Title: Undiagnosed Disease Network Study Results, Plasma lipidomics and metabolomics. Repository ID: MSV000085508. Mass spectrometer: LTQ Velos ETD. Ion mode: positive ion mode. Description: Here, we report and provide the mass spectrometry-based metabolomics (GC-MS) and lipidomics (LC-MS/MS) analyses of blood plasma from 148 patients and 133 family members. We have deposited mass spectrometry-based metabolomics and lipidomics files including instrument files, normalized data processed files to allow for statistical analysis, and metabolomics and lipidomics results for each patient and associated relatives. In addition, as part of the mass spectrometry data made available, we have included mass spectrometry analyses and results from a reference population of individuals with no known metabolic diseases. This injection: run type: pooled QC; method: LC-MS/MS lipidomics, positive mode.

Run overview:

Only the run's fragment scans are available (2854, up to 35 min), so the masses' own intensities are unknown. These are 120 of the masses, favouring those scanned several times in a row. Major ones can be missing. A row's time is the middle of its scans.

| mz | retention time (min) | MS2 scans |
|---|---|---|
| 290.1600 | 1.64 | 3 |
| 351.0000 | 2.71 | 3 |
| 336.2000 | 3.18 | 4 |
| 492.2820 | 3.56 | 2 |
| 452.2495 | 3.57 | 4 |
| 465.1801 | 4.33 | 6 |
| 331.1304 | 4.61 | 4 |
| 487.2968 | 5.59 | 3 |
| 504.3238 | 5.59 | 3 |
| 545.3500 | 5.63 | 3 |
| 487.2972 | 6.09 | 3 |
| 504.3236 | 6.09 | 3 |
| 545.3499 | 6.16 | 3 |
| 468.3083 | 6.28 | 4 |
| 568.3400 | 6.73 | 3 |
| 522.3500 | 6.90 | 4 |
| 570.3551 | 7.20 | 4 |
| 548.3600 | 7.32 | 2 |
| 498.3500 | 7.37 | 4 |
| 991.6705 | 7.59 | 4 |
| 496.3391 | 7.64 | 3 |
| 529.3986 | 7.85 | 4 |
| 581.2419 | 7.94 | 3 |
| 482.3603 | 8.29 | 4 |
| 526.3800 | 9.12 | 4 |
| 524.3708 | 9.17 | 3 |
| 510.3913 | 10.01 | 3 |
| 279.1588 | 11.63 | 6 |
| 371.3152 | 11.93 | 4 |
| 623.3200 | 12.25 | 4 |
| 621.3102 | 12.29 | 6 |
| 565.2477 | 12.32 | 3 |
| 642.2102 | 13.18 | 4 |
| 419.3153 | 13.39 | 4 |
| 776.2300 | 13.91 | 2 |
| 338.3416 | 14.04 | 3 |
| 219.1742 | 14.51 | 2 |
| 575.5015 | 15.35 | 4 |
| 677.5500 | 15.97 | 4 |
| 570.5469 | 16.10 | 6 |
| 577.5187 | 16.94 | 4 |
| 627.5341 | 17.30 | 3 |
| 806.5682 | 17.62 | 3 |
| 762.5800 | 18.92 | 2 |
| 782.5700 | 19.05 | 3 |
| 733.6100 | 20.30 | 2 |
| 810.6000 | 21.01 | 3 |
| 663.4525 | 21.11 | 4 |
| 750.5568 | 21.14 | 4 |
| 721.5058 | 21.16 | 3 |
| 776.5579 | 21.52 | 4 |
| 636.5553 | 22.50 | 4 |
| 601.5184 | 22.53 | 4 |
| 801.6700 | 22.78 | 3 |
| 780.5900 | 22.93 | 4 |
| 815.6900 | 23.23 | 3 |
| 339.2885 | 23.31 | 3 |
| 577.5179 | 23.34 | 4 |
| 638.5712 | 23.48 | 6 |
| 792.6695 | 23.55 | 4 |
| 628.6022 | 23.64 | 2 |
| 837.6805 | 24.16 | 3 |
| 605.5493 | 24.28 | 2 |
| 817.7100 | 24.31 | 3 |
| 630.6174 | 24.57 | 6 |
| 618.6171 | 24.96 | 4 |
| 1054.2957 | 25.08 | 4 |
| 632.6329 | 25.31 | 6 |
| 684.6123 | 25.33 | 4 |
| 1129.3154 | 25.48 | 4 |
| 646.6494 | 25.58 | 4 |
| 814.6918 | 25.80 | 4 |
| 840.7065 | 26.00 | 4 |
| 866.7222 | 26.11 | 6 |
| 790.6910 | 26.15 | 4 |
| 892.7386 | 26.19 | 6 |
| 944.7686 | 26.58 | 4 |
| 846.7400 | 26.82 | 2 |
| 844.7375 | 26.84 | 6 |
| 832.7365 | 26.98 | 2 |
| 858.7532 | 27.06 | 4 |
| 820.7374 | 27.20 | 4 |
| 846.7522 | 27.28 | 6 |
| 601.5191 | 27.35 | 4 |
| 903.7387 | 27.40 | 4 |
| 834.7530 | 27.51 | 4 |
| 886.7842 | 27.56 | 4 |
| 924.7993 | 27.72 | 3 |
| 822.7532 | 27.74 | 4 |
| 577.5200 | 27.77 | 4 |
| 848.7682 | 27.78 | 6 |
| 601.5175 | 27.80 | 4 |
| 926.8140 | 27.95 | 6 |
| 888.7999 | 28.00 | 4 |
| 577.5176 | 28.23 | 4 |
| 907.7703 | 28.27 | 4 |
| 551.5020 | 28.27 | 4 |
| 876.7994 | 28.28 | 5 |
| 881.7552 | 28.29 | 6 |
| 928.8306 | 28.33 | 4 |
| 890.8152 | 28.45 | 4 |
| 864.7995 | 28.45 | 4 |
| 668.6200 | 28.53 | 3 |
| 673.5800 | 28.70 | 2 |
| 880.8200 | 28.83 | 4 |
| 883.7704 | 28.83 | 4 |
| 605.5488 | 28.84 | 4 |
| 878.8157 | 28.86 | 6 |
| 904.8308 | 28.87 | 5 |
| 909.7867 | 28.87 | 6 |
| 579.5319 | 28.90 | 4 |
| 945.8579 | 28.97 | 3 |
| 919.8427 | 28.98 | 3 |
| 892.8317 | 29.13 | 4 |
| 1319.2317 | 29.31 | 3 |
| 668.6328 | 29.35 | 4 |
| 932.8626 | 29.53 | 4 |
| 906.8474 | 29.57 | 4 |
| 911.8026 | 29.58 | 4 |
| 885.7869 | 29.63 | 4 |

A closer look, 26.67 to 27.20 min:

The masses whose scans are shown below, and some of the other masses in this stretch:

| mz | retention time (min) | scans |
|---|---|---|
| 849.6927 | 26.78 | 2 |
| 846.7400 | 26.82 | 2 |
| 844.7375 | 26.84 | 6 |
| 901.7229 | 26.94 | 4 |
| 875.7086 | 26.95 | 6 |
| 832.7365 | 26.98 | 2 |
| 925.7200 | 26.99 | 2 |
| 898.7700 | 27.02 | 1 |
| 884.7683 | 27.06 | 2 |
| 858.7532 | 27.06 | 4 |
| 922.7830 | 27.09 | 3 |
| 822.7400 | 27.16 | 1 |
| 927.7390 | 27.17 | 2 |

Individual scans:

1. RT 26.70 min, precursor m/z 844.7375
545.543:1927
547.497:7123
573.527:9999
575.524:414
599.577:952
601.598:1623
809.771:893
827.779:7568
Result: Composition C53H98NO6+; not identified further. A better scan would help confirm this.

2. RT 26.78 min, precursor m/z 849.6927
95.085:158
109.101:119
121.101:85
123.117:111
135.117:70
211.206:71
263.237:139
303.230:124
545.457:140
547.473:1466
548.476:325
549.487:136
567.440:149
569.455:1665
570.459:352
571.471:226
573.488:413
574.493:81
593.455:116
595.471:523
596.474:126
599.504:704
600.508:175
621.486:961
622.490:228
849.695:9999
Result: Ion formula probably C53H94NaO6+.
Peaks: m/z 95.085 C7H11+; m/z 109.101 C8H13+; m/z 121.101 C9H13+; m/z 123.117 C9H15+; m/z 135.117 C10H15+; m/z 211.206 C14H27O+; m/z 263.237 C18H31O+; m/z 303.230 C18H32NaO2+; m/z 545.457 C35H61O4+; m/z 547.473 C35H63O4+; m/z 573.488 C37H65O4+; m/z 593.455 C37H62NaO4+; m/z 599.504 C39H67O4+; m/z 621.486 C39H66NaO4+; m/z 849.695 precursor

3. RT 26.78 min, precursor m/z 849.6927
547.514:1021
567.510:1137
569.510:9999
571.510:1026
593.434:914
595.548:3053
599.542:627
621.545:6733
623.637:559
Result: Composition C53H94NaO6+; not identified further. A better scan would help confirm this.

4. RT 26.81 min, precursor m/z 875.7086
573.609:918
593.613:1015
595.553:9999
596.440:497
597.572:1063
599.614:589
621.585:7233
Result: Composition C55H96NaO6+; not identified further. A better scan would help confirm this.

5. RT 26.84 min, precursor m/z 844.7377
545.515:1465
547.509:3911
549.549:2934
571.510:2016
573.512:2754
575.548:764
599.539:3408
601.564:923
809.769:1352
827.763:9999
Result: Composition C53H98NO6+; not identified further. Class: Glycerolipids. A better scan would help confirm this.
Peaks: m/z 545.515 C33H69O5+; m/z 547.509 C36H67O3+; m/z 571.510 C38H67O3+; m/z 573.512 C37H67NO3+•; m/z 599.539 C40H71O3+

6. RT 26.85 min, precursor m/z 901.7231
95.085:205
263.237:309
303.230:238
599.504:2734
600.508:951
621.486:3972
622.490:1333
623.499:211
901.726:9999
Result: Ion formula probably C57H98NaO6+.
Peaks: m/z 95.085 C7H11+; m/z 263.237 C18H31O+; m/z 303.230 C18H32NaO2+; m/z 599.504 C39H67O4+; m/z 623.499 C39H68NaO4+; m/z 901.726 precursor

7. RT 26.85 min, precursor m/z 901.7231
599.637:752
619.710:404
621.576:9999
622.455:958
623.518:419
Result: Composition C57H98NaO6+; not identified further. A better scan would help confirm this.

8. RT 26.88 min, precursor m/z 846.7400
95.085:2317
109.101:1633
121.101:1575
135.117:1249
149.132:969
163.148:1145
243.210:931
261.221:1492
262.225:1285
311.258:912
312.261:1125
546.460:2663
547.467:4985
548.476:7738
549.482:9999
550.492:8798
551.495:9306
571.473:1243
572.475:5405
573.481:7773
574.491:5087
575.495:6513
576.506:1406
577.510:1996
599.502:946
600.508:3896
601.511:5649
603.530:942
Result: Small ions: 163.148 C12H19+, 149.132 C11H17+, 135.117 C10H15+, 121.101 C9H13+, 109.101 C8H13+, 95.085 C7H11+.

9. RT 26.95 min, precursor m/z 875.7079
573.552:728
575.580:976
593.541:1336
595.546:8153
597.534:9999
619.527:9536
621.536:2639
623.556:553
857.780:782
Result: Composition C55H96NaO6+; not identified further. Class: Glycerolipids. A better scan would help confirm this.
Peaks: m/z 595.546 C41H71O2+; m/z 623.556 C37H76NaO5+

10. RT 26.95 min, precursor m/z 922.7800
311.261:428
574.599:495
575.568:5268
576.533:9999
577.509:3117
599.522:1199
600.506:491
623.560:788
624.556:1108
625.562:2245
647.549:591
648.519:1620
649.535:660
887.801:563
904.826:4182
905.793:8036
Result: Composition C59H104NO6+; not identified further. A better scan would help confirm this.

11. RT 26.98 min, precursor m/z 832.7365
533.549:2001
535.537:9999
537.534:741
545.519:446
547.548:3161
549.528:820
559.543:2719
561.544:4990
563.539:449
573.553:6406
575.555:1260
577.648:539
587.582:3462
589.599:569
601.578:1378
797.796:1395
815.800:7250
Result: Ion formula probably C52H98NO6+. A better scan would help confirm this.

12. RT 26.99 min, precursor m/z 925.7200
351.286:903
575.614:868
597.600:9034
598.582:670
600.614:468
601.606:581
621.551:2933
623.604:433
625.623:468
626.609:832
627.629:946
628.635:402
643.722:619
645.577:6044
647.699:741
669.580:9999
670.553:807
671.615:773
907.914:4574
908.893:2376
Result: Composition C59H98NaO6+; not identified further. A better scan would help confirm this.

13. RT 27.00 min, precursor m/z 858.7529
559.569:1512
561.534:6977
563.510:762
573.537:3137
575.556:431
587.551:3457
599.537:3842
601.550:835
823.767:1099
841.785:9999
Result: Ion formula probably C54H100NO6+.

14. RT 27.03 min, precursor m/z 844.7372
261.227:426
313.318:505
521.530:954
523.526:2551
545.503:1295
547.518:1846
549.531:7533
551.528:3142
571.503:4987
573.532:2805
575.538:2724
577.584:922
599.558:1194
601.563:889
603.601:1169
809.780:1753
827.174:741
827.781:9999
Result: Ion formula probably C53H98NO6+. A better scan would help confirm this.

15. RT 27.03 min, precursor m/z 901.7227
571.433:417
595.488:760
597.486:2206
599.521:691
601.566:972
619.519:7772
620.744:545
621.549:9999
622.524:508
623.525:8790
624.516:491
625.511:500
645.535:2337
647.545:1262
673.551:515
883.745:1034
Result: Composition C57H98NaO6+; not identified further. A better scan would help confirm this.

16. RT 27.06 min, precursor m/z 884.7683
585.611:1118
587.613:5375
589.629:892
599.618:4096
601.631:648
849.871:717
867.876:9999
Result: Ion formula probably C56H102NO6+.

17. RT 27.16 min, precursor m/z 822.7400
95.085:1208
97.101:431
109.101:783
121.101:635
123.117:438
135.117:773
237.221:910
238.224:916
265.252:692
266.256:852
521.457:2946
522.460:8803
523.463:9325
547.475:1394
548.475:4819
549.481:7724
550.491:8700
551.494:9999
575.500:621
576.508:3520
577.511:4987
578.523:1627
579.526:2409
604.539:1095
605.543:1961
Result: Small ions: 135.117 C10H15+, 121.101 C9H13+, 109.101 C8H13+, 95.085 C7H11+.

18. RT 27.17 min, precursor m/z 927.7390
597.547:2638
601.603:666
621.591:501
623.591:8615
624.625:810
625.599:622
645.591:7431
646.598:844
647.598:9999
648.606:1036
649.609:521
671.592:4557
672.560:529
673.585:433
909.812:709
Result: Ion C59H100NaO6+, likely [M+Na]+ of C59H100O6; structure open. Class: Glycerolipids. A better scan would help confirm this.
Peaks: m/z 597.547 C37H73O5+; m/z 647.598 C42H79O4+; m/z 649.609 C40H82NaO4+; m/z 671.592 C42H80NaO4+

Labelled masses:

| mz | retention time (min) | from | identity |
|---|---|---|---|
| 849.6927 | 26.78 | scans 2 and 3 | tentatively C53H94NaO6+ |
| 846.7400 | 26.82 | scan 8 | not assigned |
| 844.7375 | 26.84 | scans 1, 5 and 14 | probably C53H98NO6+ |
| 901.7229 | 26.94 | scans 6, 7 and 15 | tentatively C57H98NaO6+ |
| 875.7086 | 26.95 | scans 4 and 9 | probably C55H96NaO6+ |
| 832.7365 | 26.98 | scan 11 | tentatively C52H98NO6+ |
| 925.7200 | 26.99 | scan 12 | probably C59H98NaO6+ |
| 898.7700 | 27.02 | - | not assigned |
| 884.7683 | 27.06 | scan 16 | tentatively C56H102NO6+ |
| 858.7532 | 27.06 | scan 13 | tentatively C54H100NO6+ |
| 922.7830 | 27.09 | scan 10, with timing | probably [M+NH4]+ of the molecule that gives 927.7390 (C59H100O6) |
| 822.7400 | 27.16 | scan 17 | not assigned |
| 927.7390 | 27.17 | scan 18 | probably C59H100O6 [M+Na]+ |

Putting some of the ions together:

- At 27.17 min, 2 masses probably come from one molecule, C59H100O6: 927.7390 [M+Na]+ and 922.7830 [M+NH4]+.